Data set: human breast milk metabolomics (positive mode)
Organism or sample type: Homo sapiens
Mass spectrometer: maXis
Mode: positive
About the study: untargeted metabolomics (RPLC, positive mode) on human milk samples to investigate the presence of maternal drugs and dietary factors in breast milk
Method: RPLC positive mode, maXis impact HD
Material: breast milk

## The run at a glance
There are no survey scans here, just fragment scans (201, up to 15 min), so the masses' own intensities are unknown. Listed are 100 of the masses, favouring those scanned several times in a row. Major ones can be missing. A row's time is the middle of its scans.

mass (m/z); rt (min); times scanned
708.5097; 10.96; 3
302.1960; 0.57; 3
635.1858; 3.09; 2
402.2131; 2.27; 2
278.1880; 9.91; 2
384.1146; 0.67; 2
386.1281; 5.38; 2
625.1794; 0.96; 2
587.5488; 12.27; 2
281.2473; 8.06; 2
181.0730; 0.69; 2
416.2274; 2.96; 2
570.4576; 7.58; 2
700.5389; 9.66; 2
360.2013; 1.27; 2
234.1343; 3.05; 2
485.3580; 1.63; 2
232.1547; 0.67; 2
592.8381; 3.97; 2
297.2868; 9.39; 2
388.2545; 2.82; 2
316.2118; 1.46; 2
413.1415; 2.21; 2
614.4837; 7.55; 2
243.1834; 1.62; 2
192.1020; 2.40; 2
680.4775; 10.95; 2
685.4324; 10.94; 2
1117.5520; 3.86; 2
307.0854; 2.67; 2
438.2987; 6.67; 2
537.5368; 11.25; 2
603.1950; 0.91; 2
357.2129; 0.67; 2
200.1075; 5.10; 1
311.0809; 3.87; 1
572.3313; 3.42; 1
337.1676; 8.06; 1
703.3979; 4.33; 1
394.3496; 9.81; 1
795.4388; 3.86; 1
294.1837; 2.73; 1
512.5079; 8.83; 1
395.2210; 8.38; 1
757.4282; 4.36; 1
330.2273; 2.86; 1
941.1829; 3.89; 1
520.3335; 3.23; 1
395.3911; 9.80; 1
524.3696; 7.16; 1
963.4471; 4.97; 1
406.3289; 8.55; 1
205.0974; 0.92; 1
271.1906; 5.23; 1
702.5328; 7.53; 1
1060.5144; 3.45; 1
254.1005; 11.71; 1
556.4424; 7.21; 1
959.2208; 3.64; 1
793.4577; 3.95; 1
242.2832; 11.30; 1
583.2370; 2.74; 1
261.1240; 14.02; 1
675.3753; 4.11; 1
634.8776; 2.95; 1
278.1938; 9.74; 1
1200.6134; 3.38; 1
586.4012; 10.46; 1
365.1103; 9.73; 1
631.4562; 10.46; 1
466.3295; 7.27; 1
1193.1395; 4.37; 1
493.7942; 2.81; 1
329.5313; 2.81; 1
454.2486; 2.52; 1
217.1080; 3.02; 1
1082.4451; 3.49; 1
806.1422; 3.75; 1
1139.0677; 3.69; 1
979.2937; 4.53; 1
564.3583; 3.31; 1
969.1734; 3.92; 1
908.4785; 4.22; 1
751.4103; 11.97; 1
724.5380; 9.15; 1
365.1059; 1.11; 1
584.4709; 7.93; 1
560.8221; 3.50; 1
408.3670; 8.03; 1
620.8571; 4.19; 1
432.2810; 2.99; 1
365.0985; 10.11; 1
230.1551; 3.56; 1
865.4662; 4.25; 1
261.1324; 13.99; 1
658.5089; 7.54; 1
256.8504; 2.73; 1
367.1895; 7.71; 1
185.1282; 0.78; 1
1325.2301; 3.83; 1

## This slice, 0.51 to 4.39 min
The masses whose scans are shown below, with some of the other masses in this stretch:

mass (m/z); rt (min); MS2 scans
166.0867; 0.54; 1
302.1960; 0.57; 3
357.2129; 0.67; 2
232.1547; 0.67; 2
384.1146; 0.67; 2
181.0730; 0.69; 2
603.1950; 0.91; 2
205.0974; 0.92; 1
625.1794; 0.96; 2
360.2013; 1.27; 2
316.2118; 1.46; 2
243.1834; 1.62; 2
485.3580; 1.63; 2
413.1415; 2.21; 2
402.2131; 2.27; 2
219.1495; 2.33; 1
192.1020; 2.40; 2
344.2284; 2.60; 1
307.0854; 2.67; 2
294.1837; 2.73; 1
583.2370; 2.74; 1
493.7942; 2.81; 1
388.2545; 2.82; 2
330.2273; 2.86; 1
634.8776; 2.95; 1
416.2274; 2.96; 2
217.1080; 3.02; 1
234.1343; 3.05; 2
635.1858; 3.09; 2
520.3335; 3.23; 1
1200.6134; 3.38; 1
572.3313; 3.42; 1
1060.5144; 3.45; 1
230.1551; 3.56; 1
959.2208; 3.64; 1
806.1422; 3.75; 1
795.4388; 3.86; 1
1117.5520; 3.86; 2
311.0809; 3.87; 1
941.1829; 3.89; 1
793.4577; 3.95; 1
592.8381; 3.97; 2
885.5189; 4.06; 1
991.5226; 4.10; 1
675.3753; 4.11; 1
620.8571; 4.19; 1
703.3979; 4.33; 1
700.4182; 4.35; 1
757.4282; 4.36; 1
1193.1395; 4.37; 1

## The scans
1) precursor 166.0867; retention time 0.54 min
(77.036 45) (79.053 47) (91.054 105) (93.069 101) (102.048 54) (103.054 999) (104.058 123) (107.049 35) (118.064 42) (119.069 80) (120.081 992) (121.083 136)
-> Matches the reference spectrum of Phenylalanine. Formula C9H11NO2, ion [M+H]+, structure NC(Cc1ccccc1)C(=O)O.
Peak formulas, by exact mass: m/z 79.053 C6H7+ (piece *c1ccccc1); m/z 91.054 C7H7+ benzyl/tropylium; m/z 93.069 C7H9+ (piece *Cc1ccccc1); m/z 103.054 C8H7+; m/z 120.081 C8H10N+ phenylalanine immonium

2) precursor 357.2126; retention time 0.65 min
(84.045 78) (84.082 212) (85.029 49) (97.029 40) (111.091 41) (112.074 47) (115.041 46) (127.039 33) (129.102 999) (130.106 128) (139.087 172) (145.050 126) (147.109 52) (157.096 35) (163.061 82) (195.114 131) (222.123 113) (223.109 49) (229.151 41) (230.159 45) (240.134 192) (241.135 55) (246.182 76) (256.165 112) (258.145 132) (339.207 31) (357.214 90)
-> Composition C16H29N4O5+; not identified further. Confidence 0.97.
Structure candidates, most likely first: Glu-Lys-Val, CC(C)C(NC(=O)C(CCCCN)NC(=O)C(N)CCC(=O)O)C(=O)O as [M+H-H2O]+: 17%; CC(C)C(NC(=O)C(CCCCN)NC(=O)C1CCC(=O)N1)C(=O)O as [M+H]+ (in silico): 11%; something else: 72%
Peak formulas, by exact mass: m/z 84.045 C4H6NO+; m/z 84.082 C5H10N+; m/z 85.029 C4H5O2+; m/z 111.091 C6H11N2+; m/z 129.102 C6H13N2O+; m/z 139.087 C7H11N2O+; m/z 195.114 C10H15N2O2+; m/z 222.123 C11H16N3O2+; m/z 223.109 C11H15N2O3+; m/z 240.134 C11H18N3O3+; m/z 246.182 C11H24N3O3+; m/z 256.165 C12H22N3O3+; m/z 258.145 C11H20N3O4+; m/z 357.214 C16H29N4O5+ (precursor)

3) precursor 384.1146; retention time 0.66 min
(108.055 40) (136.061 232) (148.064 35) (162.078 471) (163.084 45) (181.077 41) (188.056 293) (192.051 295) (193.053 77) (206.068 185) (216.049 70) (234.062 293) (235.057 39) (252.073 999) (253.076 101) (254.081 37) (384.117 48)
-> Level 3: C14H17N5O8 | [M+H]+ | S-N6-succinyladenosine or isomer | O=C(O)CC(Nc1ncnc2c1ncn2C1OC(CO)C(O)C1O)C(=O)O.
Peak formulas, by exact mass: m/z 252.073 C9H10N5O4+; m/z 384.117 C14H18N5O8+ (precursor)

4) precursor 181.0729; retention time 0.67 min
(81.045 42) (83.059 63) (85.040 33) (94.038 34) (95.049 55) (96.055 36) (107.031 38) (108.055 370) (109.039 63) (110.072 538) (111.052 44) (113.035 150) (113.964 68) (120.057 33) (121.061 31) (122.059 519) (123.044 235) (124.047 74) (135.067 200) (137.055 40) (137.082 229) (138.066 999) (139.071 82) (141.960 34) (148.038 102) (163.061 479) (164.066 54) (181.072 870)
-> Tentative: Theobromine (C7H8N4O2, [M+H]+), Cn1cnc2c1c(=O)[nH]c(=O)n2C, or a close isomer.
Peak formulas, by exact mass: m/z 83.059 C4H7N2+; m/z 96.055 C4H6N3+; m/z 108.055 C5H6N3+; m/z 110.072 C5H8N3+; m/z 113.035 C4H5N2O2+; m/z 135.067 C6H7N4+; m/z 137.082 C6H9N4+; m/z 138.066 C6H8N3O+; m/z 163.061 C7H7N4O+; m/z 181.072 C7H9N4O2+ (precursor)

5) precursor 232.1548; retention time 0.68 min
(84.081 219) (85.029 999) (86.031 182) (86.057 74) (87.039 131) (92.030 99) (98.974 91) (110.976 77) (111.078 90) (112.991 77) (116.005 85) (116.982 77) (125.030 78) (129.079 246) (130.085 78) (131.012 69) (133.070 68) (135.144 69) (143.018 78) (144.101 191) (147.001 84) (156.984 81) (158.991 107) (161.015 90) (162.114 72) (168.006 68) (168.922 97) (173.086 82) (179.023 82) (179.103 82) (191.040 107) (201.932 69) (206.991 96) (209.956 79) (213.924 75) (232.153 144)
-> Composition C11H22NO4+; not identified further. Confidence 0.94.
Peak formulas, by exact mass: m/z 84.081 C5H10N+; m/z 85.029 C4H5O2+; m/z 144.101 C7H14NO2+; m/z 162.114 C7H16NO3+; m/z 232.153 C11H22NO4+ (precursor)

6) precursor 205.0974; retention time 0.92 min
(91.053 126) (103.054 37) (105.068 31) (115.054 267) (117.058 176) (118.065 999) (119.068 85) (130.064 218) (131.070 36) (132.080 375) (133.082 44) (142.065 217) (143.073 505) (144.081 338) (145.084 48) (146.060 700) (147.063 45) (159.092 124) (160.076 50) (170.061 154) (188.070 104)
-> Tryptophan, C11H12N2O2, [M+H]+, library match (level 2). SMILES NC(Cc1c[nH]c2ccccc12)C(=O)O.
Peak formulas, by exact mass: m/z 91.053 C7H7+; m/z 115.054 C9H7+; m/z 118.065 C8H8N+ (piece *c1c[nH]c2ccccc12); m/z 130.064 C9H8N+ indolylmethyl (quinolinium); m/z 132.080 C9H10N+ (piece *Cc1c[nH]c2ccccc12); m/z 142.065 C10H8N+; m/z 144.081 C10H10N+; m/z 146.060 C9H8NO+; m/z 159.092 C10H11N2+ tryptophan immonium; m/z 170.061 C11H8NO+; m/z 188.070 C11H10NO2+

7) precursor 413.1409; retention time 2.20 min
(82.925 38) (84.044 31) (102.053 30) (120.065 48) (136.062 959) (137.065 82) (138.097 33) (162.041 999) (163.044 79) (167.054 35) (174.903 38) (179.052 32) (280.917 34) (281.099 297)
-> Level 3: C15H20N6O8 | [M+H]+ | N6-Threonylcarbamoyladenosine or isomer | CC(O)C(NC(=O)Nc1ncnc2c1ncn2C1OC(CO)C(O)C1O)C(=O)O.
Peak formulas, by exact mass: m/z 120.065 C4H10NO3+

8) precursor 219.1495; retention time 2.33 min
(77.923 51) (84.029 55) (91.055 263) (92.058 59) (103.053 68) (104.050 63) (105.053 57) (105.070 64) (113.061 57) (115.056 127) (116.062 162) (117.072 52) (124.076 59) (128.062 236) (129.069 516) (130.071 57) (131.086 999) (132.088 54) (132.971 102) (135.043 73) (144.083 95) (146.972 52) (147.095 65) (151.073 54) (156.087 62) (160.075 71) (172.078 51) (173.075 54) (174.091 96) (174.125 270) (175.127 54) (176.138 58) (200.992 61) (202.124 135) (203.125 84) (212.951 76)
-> Formula only (level 4): C13H18N2O, [M+H]+.
Peak formulas, by exact mass: m/z 91.055 C7H7+; m/z 103.053 C8H7+; m/z 104.050 C7H6N+; m/z 105.070 C8H9+; m/z 115.056 C9H7+; m/z 117.072 C9H9+; m/z 124.076 C7H10NO+; m/z 129.069 C10H9+; m/z 131.086 C10H11+; m/z 160.075 C10H10NO+; m/z 174.091 C11H12NO+; m/z 202.124 C13H16NO+

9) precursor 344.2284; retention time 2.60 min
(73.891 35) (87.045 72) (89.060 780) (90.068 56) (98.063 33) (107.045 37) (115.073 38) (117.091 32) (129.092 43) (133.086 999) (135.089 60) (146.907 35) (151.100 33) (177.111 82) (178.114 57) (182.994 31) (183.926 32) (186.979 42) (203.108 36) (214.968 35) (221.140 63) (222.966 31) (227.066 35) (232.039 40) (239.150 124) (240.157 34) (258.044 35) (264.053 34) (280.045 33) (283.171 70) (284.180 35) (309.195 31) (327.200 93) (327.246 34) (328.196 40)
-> Best structure, with high confidence: heptaethylene glycol, OCCOCCOCCOCCOCCOCCOCCO (C14H30O8, [M+NH4]+). Confidence 0.91.
Structure candidates for C14H30O8 [M+NH4]+, most likely first: heptaethylene glycol, OCCOCCOCCOCCOCCOCCOCCO: 91%; something else: 9%
Peak formulas, by exact mass: m/z 87.045 C4H7O2+; m/z 89.060 C4H9O2+ (piece *CCOCCO); m/z 129.092 C7H13O2+; m/z 133.086 C6H13O3+ (piece *CCOCCOCCO); m/z 177.111 C8H17O4+ (piece *CCOCCOCCOCCO); m/z 239.150 C10H23O6+ (piece *OCCOCCOCCOCCOCCO); m/z 327.200 C14H31O8+; m/z 328.196 C13H30NO8+

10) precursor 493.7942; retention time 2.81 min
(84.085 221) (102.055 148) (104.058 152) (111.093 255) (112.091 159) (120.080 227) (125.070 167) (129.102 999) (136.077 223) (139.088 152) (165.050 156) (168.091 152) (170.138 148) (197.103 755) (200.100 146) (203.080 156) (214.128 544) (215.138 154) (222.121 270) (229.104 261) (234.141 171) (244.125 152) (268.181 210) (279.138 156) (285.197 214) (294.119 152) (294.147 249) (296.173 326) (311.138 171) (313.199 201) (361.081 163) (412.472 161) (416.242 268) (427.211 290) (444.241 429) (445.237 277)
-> By mass alone: 111.093 C6H11N2+, 102.055 C4H8NO2+. No formula scored well. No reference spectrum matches.

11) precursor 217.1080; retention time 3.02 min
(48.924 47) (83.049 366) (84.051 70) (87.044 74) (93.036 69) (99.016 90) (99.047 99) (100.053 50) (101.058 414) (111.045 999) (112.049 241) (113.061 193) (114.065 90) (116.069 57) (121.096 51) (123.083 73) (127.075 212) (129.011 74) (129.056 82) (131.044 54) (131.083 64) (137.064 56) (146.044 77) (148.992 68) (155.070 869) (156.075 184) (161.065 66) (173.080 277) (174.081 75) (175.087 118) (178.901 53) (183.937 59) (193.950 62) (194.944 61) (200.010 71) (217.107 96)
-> Tentatively Lactone G (AA-DEG), O=C1CCCCC(=O)OCCOCCO1 or a related isomer (C10H16O5, [M+H]+). Confidence 0.53.
Structure candidates, most likely first: Lactone G (AA-DEG), O=C1CCCCC(=O)OCCOCCO1 as [M+H]+: 30%; bis(2-hydroxyethyl) hexanedioate, O=C(CCCCC(=O)OCCO)OCCO as [M+H-H2O]+: 21%; something else: 49%
Peak formulas, by exact mass: m/z 83.049 C5H7O+; m/z 87.044 C4H7O2+; m/z 101.058 C5H9O2+; m/z 111.045 C6H7O2+; m/z 113.061 C6H9O2+; m/z 127.075 C7H11O2+; m/z 129.056 C6H9O3+; m/z 155.070 C8H11O3+; m/z 173.080 C8H13O4+; m/z 217.107 C10H17O5+ (precursor)

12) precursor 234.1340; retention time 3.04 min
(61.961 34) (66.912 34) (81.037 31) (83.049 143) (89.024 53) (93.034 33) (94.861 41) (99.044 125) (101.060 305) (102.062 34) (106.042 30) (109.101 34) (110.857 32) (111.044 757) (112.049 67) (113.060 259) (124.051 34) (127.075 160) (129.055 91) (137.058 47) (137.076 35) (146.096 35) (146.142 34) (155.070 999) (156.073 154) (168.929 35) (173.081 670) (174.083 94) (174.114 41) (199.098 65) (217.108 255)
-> Comes out with scan 11, and together they fit one molecule, C10H16O5, as [M+H]+ there and [M+NH4]+ here. The ion is then C10H20NO5+.
Peak formulas, by exact mass: m/z 83.049 C5H7O+; m/z 89.024 C3H5O3+; m/z 99.044 C5H7O2+; m/z 101.060 C5H9O2+; m/z 111.044 C6H7O2+; m/z 113.060 C6H9O2+; m/z 127.075 C7H11O2+; m/z 129.055 C6H9O3+; m/z 155.070 C8H11O3+; m/z 173.081 C8H13O4+; m/z 174.114 C8H16NO3+; m/z 199.098 C10H15O4+; m/z 217.108 C10H17O5+

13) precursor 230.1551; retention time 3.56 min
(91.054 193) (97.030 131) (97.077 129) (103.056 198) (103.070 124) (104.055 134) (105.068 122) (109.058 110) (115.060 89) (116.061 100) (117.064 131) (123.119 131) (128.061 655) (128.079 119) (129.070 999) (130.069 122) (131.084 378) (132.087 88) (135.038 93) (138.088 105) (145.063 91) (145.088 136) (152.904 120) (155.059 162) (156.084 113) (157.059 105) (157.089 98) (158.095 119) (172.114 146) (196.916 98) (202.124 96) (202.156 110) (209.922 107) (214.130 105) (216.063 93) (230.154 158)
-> Ion formula probably C15H20NO+. Confidence 0.80.
Peak formulas, by exact mass: m/z 91.054 C7H7+; m/z 103.056 C8H7+; m/z 123.119 C9H15+; m/z 129.070 C10H9+; m/z 131.084 C10H11+; m/z 158.095 C11H12N+; m/z 202.124 C13H16NO+; m/z 230.154 C15H20NO+ (precursor)

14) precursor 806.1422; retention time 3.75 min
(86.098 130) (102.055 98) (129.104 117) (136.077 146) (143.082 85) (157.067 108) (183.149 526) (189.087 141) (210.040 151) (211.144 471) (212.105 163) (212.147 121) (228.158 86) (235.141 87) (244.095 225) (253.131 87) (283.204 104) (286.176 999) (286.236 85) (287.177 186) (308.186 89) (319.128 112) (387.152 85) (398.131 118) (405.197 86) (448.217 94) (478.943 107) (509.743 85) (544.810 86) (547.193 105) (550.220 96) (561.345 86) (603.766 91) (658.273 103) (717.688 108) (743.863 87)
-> By mass alone: 102.055 C4H8NO2+, 86.098 C5H12N+. No formula scored well. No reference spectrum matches.

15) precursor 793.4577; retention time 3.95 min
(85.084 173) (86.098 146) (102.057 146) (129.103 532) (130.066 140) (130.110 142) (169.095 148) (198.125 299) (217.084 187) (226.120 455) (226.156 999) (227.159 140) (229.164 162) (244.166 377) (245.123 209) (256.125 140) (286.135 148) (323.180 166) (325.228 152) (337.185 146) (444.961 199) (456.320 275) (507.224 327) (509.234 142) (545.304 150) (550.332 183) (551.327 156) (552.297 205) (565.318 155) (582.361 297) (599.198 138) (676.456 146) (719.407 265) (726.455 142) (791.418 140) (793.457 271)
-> By mass alone: 130.066 C9H8N+, 86.098 C5H12N+. No formula scored well. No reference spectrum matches.

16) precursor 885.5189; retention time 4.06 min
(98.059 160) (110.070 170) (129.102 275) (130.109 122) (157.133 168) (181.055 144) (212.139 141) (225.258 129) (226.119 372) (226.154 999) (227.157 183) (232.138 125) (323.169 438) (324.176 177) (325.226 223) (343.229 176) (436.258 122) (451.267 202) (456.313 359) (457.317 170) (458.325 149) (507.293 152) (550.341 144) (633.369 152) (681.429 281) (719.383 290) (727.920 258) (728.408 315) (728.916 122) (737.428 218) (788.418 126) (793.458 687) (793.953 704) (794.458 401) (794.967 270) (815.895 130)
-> Mass differences fit C3H9NO2 to 794.458. No formula scored well. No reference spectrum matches.

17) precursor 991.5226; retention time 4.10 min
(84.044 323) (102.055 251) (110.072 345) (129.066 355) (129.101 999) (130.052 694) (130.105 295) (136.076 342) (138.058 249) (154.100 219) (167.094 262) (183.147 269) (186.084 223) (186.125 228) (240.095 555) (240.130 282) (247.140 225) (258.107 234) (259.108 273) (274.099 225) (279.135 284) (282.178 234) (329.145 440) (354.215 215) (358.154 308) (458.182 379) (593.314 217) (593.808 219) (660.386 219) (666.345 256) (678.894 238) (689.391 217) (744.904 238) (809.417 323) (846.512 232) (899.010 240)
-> By mass alone: 102.055 C4H8NO2+. No formula scored well. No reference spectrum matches.

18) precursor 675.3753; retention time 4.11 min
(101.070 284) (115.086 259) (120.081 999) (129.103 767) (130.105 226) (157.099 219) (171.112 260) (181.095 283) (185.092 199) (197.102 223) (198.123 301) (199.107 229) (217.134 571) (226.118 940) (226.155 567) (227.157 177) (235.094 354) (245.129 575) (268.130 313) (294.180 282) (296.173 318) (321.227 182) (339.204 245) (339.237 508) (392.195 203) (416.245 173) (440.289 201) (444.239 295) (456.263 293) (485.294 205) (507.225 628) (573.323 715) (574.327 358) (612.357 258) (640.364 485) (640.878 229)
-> By mass alone: 115.086 C5H11N2O+, 101.070 C4H9N2O+. No formula scored well. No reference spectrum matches.

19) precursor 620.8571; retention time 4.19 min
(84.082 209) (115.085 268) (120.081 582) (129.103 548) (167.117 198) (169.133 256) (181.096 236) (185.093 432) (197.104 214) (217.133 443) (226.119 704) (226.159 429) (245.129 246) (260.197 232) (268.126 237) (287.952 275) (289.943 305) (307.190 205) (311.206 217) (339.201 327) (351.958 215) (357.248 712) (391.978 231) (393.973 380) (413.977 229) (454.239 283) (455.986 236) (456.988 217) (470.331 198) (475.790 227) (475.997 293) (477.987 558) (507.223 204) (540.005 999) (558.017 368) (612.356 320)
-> By mass alone: 115.085 C5H11N2O+, 84.082 C5H10N+. Often a marker: 84.082 (lysine or pipecolate immonium); isomers are possible. No formula scored well. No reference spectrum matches.

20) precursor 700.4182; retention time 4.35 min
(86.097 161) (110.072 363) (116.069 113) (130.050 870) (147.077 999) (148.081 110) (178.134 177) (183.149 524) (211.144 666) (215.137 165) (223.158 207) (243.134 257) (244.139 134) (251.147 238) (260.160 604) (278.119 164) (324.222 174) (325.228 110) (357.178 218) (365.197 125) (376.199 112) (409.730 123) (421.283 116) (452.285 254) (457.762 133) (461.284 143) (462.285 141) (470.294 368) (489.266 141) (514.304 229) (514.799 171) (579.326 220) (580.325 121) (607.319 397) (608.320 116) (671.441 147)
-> By mass alone: 130.050 C5H8NO3+, 86.097 C5H12N+. Often a marker: 86.097 (leucine or isoleucine immonium); isomers are possible. No formula scored well. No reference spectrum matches.

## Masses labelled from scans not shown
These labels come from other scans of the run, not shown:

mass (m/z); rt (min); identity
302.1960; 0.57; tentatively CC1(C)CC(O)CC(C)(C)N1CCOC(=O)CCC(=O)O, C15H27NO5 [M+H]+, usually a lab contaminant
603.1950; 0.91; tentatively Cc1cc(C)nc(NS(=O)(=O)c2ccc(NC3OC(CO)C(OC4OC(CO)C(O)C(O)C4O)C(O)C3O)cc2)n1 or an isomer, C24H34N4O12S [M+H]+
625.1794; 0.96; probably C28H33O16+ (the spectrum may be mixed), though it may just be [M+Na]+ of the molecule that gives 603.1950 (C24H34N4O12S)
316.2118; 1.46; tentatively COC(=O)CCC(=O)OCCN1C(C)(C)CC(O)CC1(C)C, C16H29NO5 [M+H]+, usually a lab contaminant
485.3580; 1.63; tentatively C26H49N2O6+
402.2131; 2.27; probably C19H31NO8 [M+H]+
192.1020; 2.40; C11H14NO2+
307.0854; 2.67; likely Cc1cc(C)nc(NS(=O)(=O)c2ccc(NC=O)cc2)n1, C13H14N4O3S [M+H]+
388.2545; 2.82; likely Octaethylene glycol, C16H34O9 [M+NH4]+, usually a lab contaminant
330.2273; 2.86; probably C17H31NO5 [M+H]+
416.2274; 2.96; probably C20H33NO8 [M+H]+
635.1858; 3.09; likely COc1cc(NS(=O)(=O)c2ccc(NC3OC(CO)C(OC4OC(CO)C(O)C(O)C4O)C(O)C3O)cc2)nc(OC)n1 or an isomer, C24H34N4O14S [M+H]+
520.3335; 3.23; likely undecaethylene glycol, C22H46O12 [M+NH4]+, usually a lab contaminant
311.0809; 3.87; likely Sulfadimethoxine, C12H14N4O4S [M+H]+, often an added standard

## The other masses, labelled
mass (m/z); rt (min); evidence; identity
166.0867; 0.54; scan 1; putatively Phenylalanine, C9H11NO2 [M+H]+
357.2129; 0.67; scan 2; C16H29N4O5+
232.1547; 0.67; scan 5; C11H22NO4+
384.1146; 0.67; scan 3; tentatively S-N6-succinyladenosine or an isomer, C14H17N5O8 [M+H]+
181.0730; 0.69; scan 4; tentatively Theobromine or an isomer, C7H8N4O2 [M+H]+
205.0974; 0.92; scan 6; putatively Tryptophan, C11H12N2O2 [M+H]+
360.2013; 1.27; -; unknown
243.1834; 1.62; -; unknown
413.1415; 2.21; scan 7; tentatively N6-Threonylcarbamoyladenosine or an isomer, C15H20N6O8 [M+H]+
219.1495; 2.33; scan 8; probably C13H18N2O [M+H]+
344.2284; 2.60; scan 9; heptaethylene glycol, C14H30O8 [M+NH4]+, usually a lab contaminant
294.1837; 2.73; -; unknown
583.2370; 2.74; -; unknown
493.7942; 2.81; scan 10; unknown
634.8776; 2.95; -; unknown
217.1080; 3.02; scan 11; tentatively Lactone G (AA-DEG) or an isomer, C10H16O5 [M+H]+, usually a lab contaminant
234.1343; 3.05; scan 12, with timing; probably [M+NH4]+ of the molecule that gives 217.1080 (tentatively Lactone G (AA-DEG) or an isomer), usually a lab contaminant
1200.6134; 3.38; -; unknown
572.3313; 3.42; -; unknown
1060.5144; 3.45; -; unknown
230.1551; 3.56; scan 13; tentatively C15H20NO+
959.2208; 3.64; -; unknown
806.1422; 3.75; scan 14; unknown
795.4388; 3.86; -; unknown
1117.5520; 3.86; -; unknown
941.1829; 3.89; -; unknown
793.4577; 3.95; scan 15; unknown
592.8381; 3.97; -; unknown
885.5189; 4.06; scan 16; unknown
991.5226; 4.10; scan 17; unknown
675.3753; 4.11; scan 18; unknown
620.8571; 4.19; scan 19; unknown
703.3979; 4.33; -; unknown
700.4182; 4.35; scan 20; unknown
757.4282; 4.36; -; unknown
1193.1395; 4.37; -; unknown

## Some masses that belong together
- At 3.02 min, 2 masses probably come from one molecule, tentatively Lactone G (AA-DEG) or an isomer (C10H16O5), usually a lab contaminant: 217.1080 [M+H]+ and 234.1343 [M+NH4]+.